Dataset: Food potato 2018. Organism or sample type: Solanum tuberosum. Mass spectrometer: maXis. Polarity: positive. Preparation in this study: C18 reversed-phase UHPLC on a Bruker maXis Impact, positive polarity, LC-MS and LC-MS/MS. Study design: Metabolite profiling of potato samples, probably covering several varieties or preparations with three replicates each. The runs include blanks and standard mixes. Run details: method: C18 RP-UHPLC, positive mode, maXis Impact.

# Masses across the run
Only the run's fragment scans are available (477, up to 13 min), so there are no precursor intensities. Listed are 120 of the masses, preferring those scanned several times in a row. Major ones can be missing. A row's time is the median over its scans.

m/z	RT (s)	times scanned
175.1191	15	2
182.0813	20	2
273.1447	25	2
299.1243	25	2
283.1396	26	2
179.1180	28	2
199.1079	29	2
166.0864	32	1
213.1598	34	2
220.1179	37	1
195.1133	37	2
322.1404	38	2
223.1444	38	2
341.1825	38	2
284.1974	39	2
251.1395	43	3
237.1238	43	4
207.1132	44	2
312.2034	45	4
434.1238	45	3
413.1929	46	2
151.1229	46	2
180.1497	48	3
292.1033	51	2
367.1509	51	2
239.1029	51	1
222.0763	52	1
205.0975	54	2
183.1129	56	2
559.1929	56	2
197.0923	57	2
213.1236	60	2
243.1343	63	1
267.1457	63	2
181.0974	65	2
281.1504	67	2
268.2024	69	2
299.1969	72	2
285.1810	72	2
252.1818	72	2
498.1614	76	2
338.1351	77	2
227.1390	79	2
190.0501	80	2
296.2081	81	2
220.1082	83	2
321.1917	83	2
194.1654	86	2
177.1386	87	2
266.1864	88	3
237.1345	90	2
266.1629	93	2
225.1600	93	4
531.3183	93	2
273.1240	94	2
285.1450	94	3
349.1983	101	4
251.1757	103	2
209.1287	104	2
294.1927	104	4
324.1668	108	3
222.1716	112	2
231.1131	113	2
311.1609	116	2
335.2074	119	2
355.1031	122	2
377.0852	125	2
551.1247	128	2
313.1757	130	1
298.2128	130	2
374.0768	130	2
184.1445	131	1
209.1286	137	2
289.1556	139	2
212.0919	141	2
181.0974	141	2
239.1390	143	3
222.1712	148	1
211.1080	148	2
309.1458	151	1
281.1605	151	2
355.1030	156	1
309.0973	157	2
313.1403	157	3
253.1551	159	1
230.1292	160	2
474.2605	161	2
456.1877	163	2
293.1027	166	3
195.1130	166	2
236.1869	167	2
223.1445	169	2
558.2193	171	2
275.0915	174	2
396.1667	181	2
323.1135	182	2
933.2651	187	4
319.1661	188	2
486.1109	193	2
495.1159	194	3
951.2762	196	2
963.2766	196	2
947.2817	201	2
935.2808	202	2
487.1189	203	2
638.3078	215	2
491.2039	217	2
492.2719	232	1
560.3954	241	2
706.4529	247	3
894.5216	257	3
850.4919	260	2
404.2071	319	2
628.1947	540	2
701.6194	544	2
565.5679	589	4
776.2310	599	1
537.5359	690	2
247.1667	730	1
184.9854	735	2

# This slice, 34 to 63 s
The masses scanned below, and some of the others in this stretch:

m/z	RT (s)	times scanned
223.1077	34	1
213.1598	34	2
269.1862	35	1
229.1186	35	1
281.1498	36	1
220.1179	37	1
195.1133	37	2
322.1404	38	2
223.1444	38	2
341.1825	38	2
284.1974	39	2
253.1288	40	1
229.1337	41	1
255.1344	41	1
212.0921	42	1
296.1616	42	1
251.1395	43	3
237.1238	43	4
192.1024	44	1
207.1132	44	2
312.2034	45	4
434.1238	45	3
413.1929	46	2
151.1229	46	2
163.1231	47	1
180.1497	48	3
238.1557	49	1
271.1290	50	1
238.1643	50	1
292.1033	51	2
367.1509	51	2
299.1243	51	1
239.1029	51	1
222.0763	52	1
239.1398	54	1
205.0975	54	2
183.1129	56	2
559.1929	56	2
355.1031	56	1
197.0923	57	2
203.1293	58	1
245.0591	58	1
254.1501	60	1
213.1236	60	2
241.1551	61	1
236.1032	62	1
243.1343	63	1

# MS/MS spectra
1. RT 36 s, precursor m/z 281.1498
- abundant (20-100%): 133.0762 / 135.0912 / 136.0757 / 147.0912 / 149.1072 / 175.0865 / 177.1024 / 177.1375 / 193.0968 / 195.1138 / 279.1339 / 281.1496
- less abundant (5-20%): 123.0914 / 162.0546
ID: Best ion formula, uncertain: C14H21N2O4+. Confidence 0.75.
Peaks: 123.0914 C7H11N2+ (loss of C7H10O4); 133.0762 C8H9N2+ (loss of C6H12O4); 135.0912 C8H11N2+ (loss of C6H10O4); 136.0757 C8H10NO+ (loss of C6H11NO3); 147.0912 C9H11N2+ (loss of C5H10O4); 149.1072 C9H13N2+ (loss of C5H8O4); 162.0546 C9H8NO2+ (loss of C5H13NO2); 175.0865 C10H11N2O+ (loss of C4H10O3); 177.1024 C10H13N2O+ (loss of C4H8O3); 193.0968 C10H13N2O2+ (loss of C4H8O2); 195.1138 C10H15N2O2+ (loss of C4H6O2); 281.1496 C14H21N2O4+ (precursor)

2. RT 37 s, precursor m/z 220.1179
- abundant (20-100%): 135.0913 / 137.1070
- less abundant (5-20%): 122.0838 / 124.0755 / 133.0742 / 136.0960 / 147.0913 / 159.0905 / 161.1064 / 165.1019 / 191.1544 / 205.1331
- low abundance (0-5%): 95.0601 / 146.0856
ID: Ion formula C9H18NO5+; adduct and structure open. Some main peaks are unassigned, so the spectrum may be mixed.

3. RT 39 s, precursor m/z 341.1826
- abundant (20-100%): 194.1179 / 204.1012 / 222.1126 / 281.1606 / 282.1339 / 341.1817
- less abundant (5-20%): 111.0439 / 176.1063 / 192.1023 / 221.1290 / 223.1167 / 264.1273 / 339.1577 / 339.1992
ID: Ion C15H25N4O5+; neutral C15H24N4O5, RDBE 6; structure open.
Peaks: 111.0439 C6H7O2+; 176.1063 C11H14NO+ (loss of C4H11N3O4); 192.1023 C11H14NO2+ (loss of C4H11N3O3); 194.1179 C11H16NO2+ (loss of C4H9N3O3); 204.1012 C12H14NO2+ (loss of C3H11N3O3); 221.1290 C12H17N2O2+ (loss of C3H8N2O3); 222.1126 C12H16NO3+ (loss of C3H9N3O2); 281.1606 C13H21N4O3+ (loss of C2H4O2); 282.1339 C14H20NO5+ (loss of CH5N3); 341.1817 C15H25N4O5+ (precursor)

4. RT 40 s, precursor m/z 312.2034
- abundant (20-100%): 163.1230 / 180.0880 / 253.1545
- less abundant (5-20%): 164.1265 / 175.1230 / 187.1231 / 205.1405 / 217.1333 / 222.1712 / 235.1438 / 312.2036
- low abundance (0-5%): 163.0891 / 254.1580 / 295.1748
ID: Best formula C14H25N5O3 as [M+H]+; not identified further.
Peaks: 163.1230 C10H15N2+ (loss of C4H11N3O3); 175.1230 C11H15N2+ (loss of C3H11N3O3); 180.0880 C7H10N5O+ (loss of C7H16O2); 187.1231 C12H15N2+; 217.1333 C13H17N2O+; 222.1712 C11H20N5+ (loss of C3H6O3); 235.1438 C13H19N2O2+ (loss of CH7N3O); 253.1545 C13H21N2O3+ (loss of CH5N3); 312.2036 C14H26N5O3+ (precursor)

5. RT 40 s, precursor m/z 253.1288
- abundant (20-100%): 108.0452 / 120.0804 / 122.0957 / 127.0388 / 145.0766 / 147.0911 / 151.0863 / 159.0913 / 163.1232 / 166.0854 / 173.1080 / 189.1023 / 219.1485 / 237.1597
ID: Best ion formula, uncertain: C11H17N4O3+. A better scan would help confirm this. Confidence 0.79.
Peaks: 108.0452 C6H6NO+ (loss of C5H11N3O2); 120.0804 C8H10N+ (loss of C3H7N3O3); 122.0957 C8H12N+ (loss of C3H5N3O3); 127.0388 C6H7O3+ (loss of C5H10N4); 145.0766 C9H9N2+ (loss of C2H8N2O3); 147.0911 C9H11N2+ (loss of C2H6N2O3); 151.0863 C8H11N2O+ (loss of C3H6N2O2); 159.0913 C10H11N2+ (loss of CH6N2O3); 163.1232 C10H15N2+ (loss of CH2N2O3); 166.0854 C9H12NO2+ (loss of C2H5N3O)

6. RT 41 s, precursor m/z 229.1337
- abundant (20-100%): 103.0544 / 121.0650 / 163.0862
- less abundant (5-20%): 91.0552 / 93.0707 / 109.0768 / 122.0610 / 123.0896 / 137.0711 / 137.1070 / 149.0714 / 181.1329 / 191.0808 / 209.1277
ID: C14H17N2O+; most likely C14H16N2O as [M+H]+. No structure assigned. Confidence 0.89.
Peaks: 91.0552 C7H7+ (loss of C7H10N2O); 93.0707 C7H9+ (loss of C7H8N2O); 103.0544 C8H7+ (loss of C6H10N2O); 109.0768 C6H9N2+ (loss of C8H8O); 121.0650 C8H9O+ (loss of C6H8N2); 137.0711 C7H9N2O+ (loss of C7H8); 137.1070 C8H13N2+ (loss of C6H4O); 149.0714 C8H9N2O+ (loss of C6H8); 163.0862 C9H11N2O+ (loss of C5H6)

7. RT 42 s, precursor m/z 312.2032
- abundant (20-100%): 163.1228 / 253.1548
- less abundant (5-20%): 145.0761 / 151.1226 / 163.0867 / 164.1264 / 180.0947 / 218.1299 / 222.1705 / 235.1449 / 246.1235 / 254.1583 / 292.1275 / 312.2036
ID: Candidate ion formulas, none certain: C14H26N5O3+, score 0.85. If right, neutral C14H25N5O3, [M+H]+. Assuming C14H26N5O3+: fragment formulas: 253.1548 C13H21N2O3+, 235.1449 C13H19N2O2+, 222.1705 C11H20N5+, 218.1299 C12H16N3O+, 163.1228 C10H15N2+, 163.0867 C9H11N2O+, 151.1226 C9H15N2+, 145.0761 C9H9N2+.

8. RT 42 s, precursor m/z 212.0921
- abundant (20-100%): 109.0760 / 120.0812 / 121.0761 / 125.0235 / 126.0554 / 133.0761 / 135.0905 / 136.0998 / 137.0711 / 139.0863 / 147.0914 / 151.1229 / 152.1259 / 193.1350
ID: Best ion formula, uncertain: C10H14NO4+. Another ion of the same compound would help confirm this. Some main peaks are unassigned, so the spectrum may be mixed.

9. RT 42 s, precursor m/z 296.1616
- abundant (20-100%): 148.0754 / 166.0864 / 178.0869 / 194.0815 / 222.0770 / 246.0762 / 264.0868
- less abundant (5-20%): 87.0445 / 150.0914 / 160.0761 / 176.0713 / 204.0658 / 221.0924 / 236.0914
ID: Best ion formula, uncertain: C14H22N3O4+. Confidence 0.59.
Peaks: 87.0445 C4H7O2+; 148.0754 C9H10NO+ (loss of C5H12N2O3); 150.0914 C9H12NO+ (loss of C5H10N2O3); 160.0761 C10H10NO+ (loss of C4H12N2O3); 166.0864 C9H12NO2+ (loss of C5H10N2O2); 176.0713 C10H10NO2+ (loss of C4H12N2O2); 178.0869 C10H12NO2+ (loss of C4H10N2O2); 194.0815 C10H12NO3+ (loss of C4H10N2O); 204.0658 C11H10NO3+; 221.0924 C11H13N2O3+ (loss of C3H9NO); 222.0770 C11H12NO4+ (loss of C3H10N2); 236.0914 C12H14NO4+ (loss of C2H8N2)

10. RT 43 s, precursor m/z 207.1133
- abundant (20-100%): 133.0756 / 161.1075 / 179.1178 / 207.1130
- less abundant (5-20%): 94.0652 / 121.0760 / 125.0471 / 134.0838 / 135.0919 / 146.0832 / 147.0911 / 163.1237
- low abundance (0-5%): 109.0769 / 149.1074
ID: C11H15N2O2+; most likely C11H14N2O2 as [M+H]+. No structure assigned. Confidence 0.99.
Peaks: 94.0652 C6H8N+ (loss of C5H7NO2); 109.0769 C6H9N2+ (loss of C5H6O2); 121.0760 C7H9N2+ (loss of C4H6O2); 125.0471 C6H7NO2+•; 133.0756 C8H9N2+ (loss of C3H6O2); 134.0838 C8H10N2+•; 135.0919 C8H11N2+ (loss of C3H4O2); 146.0832 C9H10N2+•; 147.0911 C9H11N2+ (loss of C2H4O2); 149.1074 C9H13N2+ (loss of C2H2O2); 161.1075 C10H13N2+ (loss of CH2O2); 163.1237 C10H15N2+ (loss of CO2); 179.1178 C10H15N2O+ (loss of CO); 207.1130 C11H15N2O2+ (precursor)

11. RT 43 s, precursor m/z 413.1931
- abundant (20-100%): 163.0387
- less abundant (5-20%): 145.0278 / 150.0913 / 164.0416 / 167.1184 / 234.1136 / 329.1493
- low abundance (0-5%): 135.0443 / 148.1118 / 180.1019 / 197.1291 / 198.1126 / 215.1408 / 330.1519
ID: C19H29N2O8+; most likely C19H28N2O8 as [M+H]+. No structure assigned. Confidence 0.95.
Chance of each structure for C19H28N2O8 [M+H]+: O=C(C=Cc1ccc(O)c(O)c1)NCCCCNCC(=O)C(O)C(O)C(O)CO (in silico): 0.17; not listed: 0.83
Peaks: 145.0278 C9H5O2+; 148.1118 C10H14N+; 150.0913 C9H12NO+; 163.0387 C9H7O3+; 167.1184 C9H15N2O+; 198.1126 C10H16NO3+; 234.1136 C13H16NO3+ (loss of C6H13NO5); 329.1493 C18H21N2O4+

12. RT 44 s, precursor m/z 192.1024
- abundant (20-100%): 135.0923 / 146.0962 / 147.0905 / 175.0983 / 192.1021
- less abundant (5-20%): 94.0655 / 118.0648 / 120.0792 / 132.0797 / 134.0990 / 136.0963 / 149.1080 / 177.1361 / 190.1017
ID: Ion formula C11H14NO2+; adduct and structure open.

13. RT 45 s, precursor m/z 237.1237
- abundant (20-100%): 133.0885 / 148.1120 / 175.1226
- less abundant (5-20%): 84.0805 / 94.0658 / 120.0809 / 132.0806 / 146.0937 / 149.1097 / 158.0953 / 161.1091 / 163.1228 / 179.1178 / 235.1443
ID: Ion formula C12H17N2O3+; adduct and structure open. Confidence 0.99.
Peaks: 84.0805 C5H10N+ (loss of C7H7NO3); 94.0658 C6H8N+ (loss of C6H9NO3); 120.0809 C8H10N+ (loss of C4H7NO3); 132.0806 C9H10N+ (loss of C3H7NO3); 148.1120 C10H14N+ (loss of C2H3NO3); 163.1228 C10H15N2+ (loss of C2H2O3); 175.1226 C11H15N2+ (loss of CH2O3); 179.1178 C10H15N2O+ (loss of C2H2O2)

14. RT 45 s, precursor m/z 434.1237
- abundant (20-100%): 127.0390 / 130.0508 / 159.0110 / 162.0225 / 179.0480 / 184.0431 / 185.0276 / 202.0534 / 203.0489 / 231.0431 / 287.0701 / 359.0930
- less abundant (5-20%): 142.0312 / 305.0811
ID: C16H24N3O9S+; most likely C16H23N3O9S as [M+H]+. No structure assigned. Confidence 0.76. Class: Carboxylic acids and derivatives.
Peaks: 127.0390 C6H7O3+; 130.0508 C5H8NO3+; 142.0312 C6H8NOS+; 159.0110 C6H7O3S+; 162.0225 C5H8NO3S+; 184.0431 C8H10NO2S+; 202.0534 C8H12NO3S+; 231.0431 C8H11N2O4S+; 287.0701 C11H15N2O5S+ (loss of C5H9NO4); 305.0811 C11H17N2O6S+ (loss of C5H7NO3)

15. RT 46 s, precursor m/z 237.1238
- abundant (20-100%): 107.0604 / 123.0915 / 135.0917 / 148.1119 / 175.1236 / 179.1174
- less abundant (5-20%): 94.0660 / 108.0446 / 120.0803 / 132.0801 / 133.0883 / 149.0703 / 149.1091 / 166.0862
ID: C12H17N2O3+; most likely C12H16N2O3 as [M+H]+. No structure assigned. Confidence 0.75.
Peaks: 94.0660 C6H8N+ (loss of C6H9NO3); 107.0604 C6H7N2+ (loss of C6H10O3); 108.0446 C6H6NO+ (loss of C6H11NO2); 120.0803 C8H10N+ (loss of C4H7NO3); 123.0915 C7H11N2+ (loss of C5H6O3); 132.0801 C9H10N+ (loss of C3H7NO3); 135.0917 C8H11N2+ (loss of C4H6O3); 148.1119 C10H14N+ (loss of C2H3NO3); 149.0703 C8H9N2O+ (loss of C4H8O2); 166.0862 C9H12NO2+ (loss of C3H5NO); 175.1236 C11H15N2+ (loss of CH2O3); 179.1174 C10H15N2O+ (loss of C2H2O2)

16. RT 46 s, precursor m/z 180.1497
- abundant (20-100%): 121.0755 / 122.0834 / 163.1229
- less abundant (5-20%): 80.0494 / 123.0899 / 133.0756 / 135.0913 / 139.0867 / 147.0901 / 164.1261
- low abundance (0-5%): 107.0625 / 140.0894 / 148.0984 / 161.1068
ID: C10H18N3+; most likely C10H17N3 as [M+H]+. No structure assigned. Confidence 0.95.
Peaks: 80.0494 C5H6N+ (loss of C5H12N2); 121.0755 C7H9N2+ (loss of C3H9N); 122.0834 C7H10N2+•; 135.0913 C8H11N2+ (loss of C2H7N); 163.1229 C10H15N2+ (loss of NH3)

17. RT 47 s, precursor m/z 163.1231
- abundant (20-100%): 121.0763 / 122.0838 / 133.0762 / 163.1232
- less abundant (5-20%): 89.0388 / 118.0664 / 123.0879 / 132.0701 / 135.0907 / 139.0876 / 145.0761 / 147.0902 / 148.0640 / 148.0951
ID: Appears at about the same time as scan 16, and together they fit one molecule, C10H17N3, as [M+H]+ there and [M+H-NH3]+ here. So this ion is probably C10H15N2+.
Peaks: 89.0388 C7H5+ (loss of C3H10N2); 121.0763 C7H9N2+ (loss of C3H6); 122.0838 C7H10N2+•; 133.0762 C8H9N2+ (loss of C2H6); 135.0907 C8H11N2+ (loss of C2H4); 163.1232 C10H15N2+ (precursor)

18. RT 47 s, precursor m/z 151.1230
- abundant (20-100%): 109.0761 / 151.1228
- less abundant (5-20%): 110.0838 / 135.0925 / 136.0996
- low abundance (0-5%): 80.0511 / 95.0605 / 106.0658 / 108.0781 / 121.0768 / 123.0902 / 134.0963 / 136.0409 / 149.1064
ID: Ion formula C9H15N2+; adduct and structure open. Confidence 0.99.
Peaks: 95.0605 C5H7N2+ (loss of C4H8); 106.0658 C7H8N+ (loss of C2H7N); 109.0761 C6H9N2+ (loss of C3H6); 121.0768 C7H9N2+ (loss of C2H6); 134.0963 C9H12N+ (loss of NH3); 135.0925 C8H11N2+ (loss of CH4); 136.0996 C8H12N2+•; 151.1228 C9H15N2+ (precursor)

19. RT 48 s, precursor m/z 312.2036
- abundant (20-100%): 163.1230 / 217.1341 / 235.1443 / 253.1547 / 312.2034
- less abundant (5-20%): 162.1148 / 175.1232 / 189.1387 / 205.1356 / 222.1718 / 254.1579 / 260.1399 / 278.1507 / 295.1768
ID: Best ion formula, uncertain: C14H26N5O3+. Confidence 0.59.
Peaks: 162.1148 C10H14N2+•; 163.1230 C10H15N2+ (loss of C4H11N3O3); 175.1232 C11H15N2+ (loss of C3H11N3O3); 189.1387 C12H17N2+ (loss of C2H9N3O3); 217.1341 C13H17N2O+; 222.1718 C11H20N5+ (loss of C3H6O3); 235.1443 C13H19N2O2+ (loss of CH7N3O); 253.1547 C13H21N2O3+ (loss of CH5N3); 295.1768 C14H23N4O3+ (loss of NH3); 312.2034 C14H26N5O3+ (precursor)

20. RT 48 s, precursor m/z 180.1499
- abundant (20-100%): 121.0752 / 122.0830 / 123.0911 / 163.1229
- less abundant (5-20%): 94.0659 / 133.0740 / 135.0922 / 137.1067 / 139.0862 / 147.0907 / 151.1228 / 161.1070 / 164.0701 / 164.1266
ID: C10H18N3+; most likely C10H17N3 as [M+H]+. No structure assigned. Confidence 0.93.
Peaks: 94.0659 C6H8N+ (loss of C4H10N2); 121.0752 C7H9N2+ (loss of C3H9N); 122.0830 C7H10N2+•; 123.0911 C7H11N2+ (loss of C3H7N); 135.0922 C8H11N2+ (loss of C2H7N); 137.1067 C8H13N2+ (loss of C2H5N); 151.1228 C9H15N2+ (loss of CH3N); 163.1229 C10H15N2+ (loss of NH3)

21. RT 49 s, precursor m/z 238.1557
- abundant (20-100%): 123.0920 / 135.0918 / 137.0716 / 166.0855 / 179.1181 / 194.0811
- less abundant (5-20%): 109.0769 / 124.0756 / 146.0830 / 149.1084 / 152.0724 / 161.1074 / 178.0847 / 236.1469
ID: Best ion formula, uncertain: C12H20N3O2+. Confidence 0.57.
Peaks: 109.0769 C6H9N2+ (loss of C6H11NO2); 123.0920 C7H11N2+ (loss of C5H9NO2); 124.0756 C7H10NO+ (loss of C5H10N2O); 135.0918 C8H11N2+ (loss of C4H9NO2); 137.0716 C7H9N2O+ (loss of C5H11NO); 146.0830 C9H10N2+•; 161.1074 C10H13N2+ (loss of C2H7NO2); 166.0855 C9H12NO2+ (loss of C3H8N2); 179.1181 C10H15N2O+ (loss of C2H5NO)

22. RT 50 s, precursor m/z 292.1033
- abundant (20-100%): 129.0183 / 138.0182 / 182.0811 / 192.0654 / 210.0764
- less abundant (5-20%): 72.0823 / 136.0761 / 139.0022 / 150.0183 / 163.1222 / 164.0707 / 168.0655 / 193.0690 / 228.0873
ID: Ion formula C11H18NO8+; adduct and structure open. Confidence 1.00. Class: Carboxylic acids and derivatives.
Peaks: 129.0183 C5H5O4+ (loss of C6H13NO4); 136.0761 C8H10NO+ (loss of C3H8O7); 138.0182 C6H4NO3+; 150.0183 C7H4NO3+; 164.0707 C9H10NO2+; 168.0655 C8H10NO3+ (loss of C3H8O5); 182.0811 C9H12NO3+ (loss of C2H6O5); 192.0654 C10H10NO3+; 210.0764 C10H12NO4+; 228.0873 C10H14NO5+ (loss of CH2O2 + H2O)

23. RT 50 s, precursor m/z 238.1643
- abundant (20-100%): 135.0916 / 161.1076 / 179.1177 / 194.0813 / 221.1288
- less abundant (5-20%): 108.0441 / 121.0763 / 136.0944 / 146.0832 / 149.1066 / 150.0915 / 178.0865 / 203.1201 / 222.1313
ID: Small ions: 149.1066 C9H13N2+, 135.0916 C8H11N2+.

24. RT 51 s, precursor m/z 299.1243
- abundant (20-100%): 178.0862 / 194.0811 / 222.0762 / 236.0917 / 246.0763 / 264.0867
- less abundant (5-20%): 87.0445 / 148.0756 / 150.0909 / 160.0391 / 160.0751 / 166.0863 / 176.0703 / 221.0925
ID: Best ion formula, uncertain: C13H19N2O6+. Confidence 0.81.
Peaks: 87.0445 C4H7O2+; 148.0756 C9H10NO+ (loss of C4H9NO5); 150.0909 C9H12NO+ (loss of C4H7NO5); 160.0391 C9H6NO2+; 160.0751 C10H10NO+ (loss of C3H9NO5); 166.0863 C9H12NO2+ (loss of C4H7NO4); 176.0703 C10H10NO2+ (loss of C3H9NO4); 178.0862 C10H12NO2+ (loss of C3H7NO4); 194.0811 C10H12NO3+ (loss of C3H7NO3); 221.0925 C11H13N2O3+ (loss of C2H6O3); 222.0762 C11H12NO4+ (loss of C2H7NO2); 236.0917 C12H14NO4+ (loss of CH5NO2); 246.0763 C13H12NO4+ (loss of 2 H2O + NH3); 264.0867 C13H14NO5+ (loss of H2O + NH3)

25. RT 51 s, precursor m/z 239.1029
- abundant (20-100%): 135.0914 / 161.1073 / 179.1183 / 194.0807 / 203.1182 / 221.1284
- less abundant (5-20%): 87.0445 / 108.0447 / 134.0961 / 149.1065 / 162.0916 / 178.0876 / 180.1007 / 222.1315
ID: C11H15N2O4+; most likely C11H14N2O4 as [M+H]+. No structure assigned. Confidence 0.74.
Peaks: 87.0445 C4H7O2+ (loss of C7H8N2O2); 108.0447 C6H6NO+ (loss of C5H9NO3); 134.0961 C9H12N+ (loss of C2H3NO4); 135.0914 C8H11N2+ (loss of C3H4O4); 149.1065 C9H13N2+ (loss of C2H2O4); 161.1073 C10H13N2+ (loss of CH2O4); 162.0916 C10H12NO+ (loss of CH3NO3); 194.0807 C10H12NO3+ (loss of CH3NO)

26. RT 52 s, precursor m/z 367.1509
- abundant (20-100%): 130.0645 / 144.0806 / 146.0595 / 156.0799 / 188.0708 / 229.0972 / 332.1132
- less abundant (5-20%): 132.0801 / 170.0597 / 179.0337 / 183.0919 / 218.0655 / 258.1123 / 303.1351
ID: Tentative: 1-beta-D-Glucopyranosyl-L-tryptophan (C17H22N2O7, [M+H]+), NC(Cc1cn(C2OC(CO)C(O)C(O)C2O)c2ccccc12)C(=O)O, or a close isomer. Belongs to Nucleoside and nucleotide analogues.
Peaks: 130.0645 C9H8N+; 132.0801 C9H10N+; 144.0806 C10H10N+; 146.0595 C9H8NO+; 156.0799 C11H10N+; 170.0597 C11H8NO+ (loss of C6H15NO6); 183.0919 C12H11N2+ (loss of C5H12O7); 188.0708 C11H10NO2+ (loss of C6H13NO5); 218.0655 C8H12NO6+ (loss of C9H11NO); 229.0972 C13H13N2O2+ (loss of C4H10O5); 258.1123 C15H16NO3+ (loss of C2H7NO4); 303.1351 C16H19N2O4+ (loss of CH2O2 + H2O); 332.1132 C17H18NO6+ (loss of H2O + NH3)

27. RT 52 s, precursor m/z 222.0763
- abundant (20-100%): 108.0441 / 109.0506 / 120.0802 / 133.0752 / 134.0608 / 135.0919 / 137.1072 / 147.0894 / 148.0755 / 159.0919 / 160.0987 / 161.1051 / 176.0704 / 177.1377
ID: Ion formula C11H12NO4+; adduct and structure open. A better scan would help confirm this. Some main peaks are unassigned, so the spectrum may be mixed.

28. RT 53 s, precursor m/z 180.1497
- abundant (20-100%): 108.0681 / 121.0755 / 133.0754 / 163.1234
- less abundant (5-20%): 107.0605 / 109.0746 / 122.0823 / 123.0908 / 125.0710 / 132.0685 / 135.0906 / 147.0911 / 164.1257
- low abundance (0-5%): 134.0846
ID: C10H18N3+; most likely C10H17N3 as [M+H]+. No structure assigned. Confidence 0.87.
Peaks: 107.0605 C6H7N2+ (loss of C4H11N); 108.0681 C6H8N2+•; 121.0755 C7H9N2+ (loss of C3H9N); 123.0908 C7H11N2+ (loss of C3H7N); 163.1234 C10H15N2+ (loss of NH3)

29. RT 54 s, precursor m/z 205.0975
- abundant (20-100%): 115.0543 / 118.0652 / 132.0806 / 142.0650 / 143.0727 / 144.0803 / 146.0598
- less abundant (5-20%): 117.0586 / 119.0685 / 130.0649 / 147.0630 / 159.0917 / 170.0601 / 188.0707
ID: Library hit: Tryptophan; C11H12N2O2; [M+H]+; NC(Cc1c[nH]c2ccccc12)C(=O)O.
Peaks: 115.0543 C9H7+ (loss of C2H6N2O2); 118.0652 C8H8N+ (*c1c[nH]c2ccccc12); 130.0649 C9H8N+ indolylmethyl (quinolinium); 132.0806 C9H10N+ (*Cc1c[nH]c2ccccc12); 142.0650 C10H8N+ (loss of CH5NO2); 143.0727 C10H9N+•; 144.0803 C10H10N+ (loss of CH3NO2); 146.0598 C9H8NO+ (loss of C2H5NO); 159.0917 C10H11N2+ tryptophan immonium; 170.0601 C11H8NO+ (loss of H2O + NH3); 188.0707 C11H10NO2+ (loss of NH3)

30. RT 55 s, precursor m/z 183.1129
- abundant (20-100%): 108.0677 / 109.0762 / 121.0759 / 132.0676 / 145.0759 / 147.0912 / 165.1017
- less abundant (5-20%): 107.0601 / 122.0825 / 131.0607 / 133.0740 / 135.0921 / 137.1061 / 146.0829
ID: C9H15N2O2+; most likely C9H14N2O2 as [M+H]+. No structure assigned. Confidence 0.98. Class: Diazines.
Peaks: 107.0601 C6H7N2+ (loss of C3H8O2); 108.0677 C6H8N2+•; 109.0762 C6H9N2+ (loss of C3H6O2); 121.0759 C7H9N2+ (loss of C2H6O2); 131.0607 C8H7N2+; 132.0676 C8H8N2+•; 135.0921 C8H11N2+ (loss of CH4O2); 146.0829 C9H10N2+•; 147.0912 C9H11N2+ (loss of 2 H2O); 165.1017 C9H13N2O+ (loss of H2O)

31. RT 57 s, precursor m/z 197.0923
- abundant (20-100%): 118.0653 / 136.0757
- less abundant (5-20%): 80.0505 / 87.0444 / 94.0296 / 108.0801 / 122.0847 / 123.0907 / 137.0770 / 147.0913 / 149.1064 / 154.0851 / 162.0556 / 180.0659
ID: C9H13N2O3+; most likely C9H12N2O3 as [M+H]+. No structure assigned. Confidence 0.89.
Peaks: 87.0444 C4H7O2+ (loss of C5H6N2O); 94.0296 C5H4NO+ (loss of C4H9NO2); 108.0801 C7H10N+ (loss of C2H3NO3); 118.0653 C8H8N+ (loss of CH5NO3); 123.0907 C7H11N2+ (loss of C2H2O3); 136.0757 C8H10NO+ (loss of CH3NO2); 162.0556 C9H8NO2+ (loss of H2O + NH3); 180.0659 C9H10NO3+ (loss of NH3)

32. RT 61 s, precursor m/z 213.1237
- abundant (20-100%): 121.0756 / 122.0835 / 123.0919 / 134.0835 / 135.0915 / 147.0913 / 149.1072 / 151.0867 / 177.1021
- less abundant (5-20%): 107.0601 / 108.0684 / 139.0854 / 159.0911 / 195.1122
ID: Ion formula C10H17N2O3+; adduct and structure open. Confidence 1.00.
Peaks: 107.0601 C6H7N2+ (loss of C4H10O3); 108.0684 C6H8N2+•; 121.0756 C7H9N2+ (loss of C3H8O3); 122.0835 C7H10N2+•; 123.0919 C7H11N2+ (loss of C3H6O3); 134.0835 C8H10N2+•; 135.0915 C8H11N2+ (loss of C2H6O3); 147.0913 C9H11N2+; 149.1072 C9H13N2+ (loss of CH2O2 + H2O); 151.0867 C8H11N2O+ (loss of C2H6O2); 159.0911 C10H11N2+ (loss of 3 H2O); 177.1021 C10H13N2O+ (loss of 2 H2O); 195.1122 C10H15N2O2+ (loss of H2O)

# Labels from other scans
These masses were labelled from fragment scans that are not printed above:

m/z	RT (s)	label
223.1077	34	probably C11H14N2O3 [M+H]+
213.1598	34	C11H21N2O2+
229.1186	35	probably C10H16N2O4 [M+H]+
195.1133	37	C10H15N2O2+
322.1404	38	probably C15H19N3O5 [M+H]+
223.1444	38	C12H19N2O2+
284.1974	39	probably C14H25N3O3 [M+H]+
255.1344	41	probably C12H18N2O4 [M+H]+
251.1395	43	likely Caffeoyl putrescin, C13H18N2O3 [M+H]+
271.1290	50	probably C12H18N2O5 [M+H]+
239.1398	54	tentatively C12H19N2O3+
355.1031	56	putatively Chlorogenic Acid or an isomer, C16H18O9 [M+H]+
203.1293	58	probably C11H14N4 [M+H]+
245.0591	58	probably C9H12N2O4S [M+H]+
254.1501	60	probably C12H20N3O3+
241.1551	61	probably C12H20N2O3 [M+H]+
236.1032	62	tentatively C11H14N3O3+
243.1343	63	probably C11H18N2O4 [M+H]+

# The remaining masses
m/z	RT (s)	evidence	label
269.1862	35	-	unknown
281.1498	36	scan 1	tentatively C14H21N2O4+
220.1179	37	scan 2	probably C9H18NO5+ (the spectrum may be mixed)
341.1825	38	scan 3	C15H25N4O5+
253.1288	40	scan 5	tentatively C11H17N4O3+
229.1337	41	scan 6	probably C14H16N2O [M+H]+
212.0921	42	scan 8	tentatively C10H14NO4+ (the spectrum may be mixed)
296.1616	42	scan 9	tentatively C14H22N3O4+
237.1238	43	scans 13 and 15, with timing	probably [M+H-H2O]+ of the molecule that gives 255.1344 (C12H18N2O4)
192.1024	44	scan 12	probably C11H14NO2+
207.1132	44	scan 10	probably C11H14N2O2 [M+H]+
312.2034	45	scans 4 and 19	probably C14H25N5O3 [M+H]+
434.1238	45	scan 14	probably C16H23N3O9S [M+H]+
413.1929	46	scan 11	probably C19H28N2O8 [M+H]+
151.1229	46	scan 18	C9H15N2+
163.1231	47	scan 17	probably C10H14N2 [M+H]+
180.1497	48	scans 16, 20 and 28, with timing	probably [M+NH4]+ of the molecule that gives 163.1231 (C10H14N2)
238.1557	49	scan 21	tentatively C12H20N3O2+
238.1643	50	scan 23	unknown
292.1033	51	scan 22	C11H18NO8+
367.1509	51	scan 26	tentatively 1-beta-D-Glucopyranosyl-L-tryptophan or an isomer, C17H22N2O7 [M+H]+
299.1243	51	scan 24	tentatively C13H19N2O6+
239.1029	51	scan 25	probably C11H14N2O4 [M+H]+
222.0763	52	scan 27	probably C11H12NO4+ (the spectrum may be mixed)
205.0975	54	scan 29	putatively Tryptophan, C11H12N2O2 [M+H]+
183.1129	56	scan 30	probably C9H14N2O2 [M+H]+
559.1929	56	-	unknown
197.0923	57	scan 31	probably C9H12N2O3 [M+H]+
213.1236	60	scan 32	C10H17N2O3+

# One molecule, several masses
- At 41 s, 2 masses probably come from one molecule, C12H18N2O4: 255.1344 [M+H]+ and 237.1238 [M+H-H2O]+.
- At 47 s, 2 masses probably come from one molecule, C10H14N2: 163.1231 [M+H]+ and 180.1497 [M+NH4]+.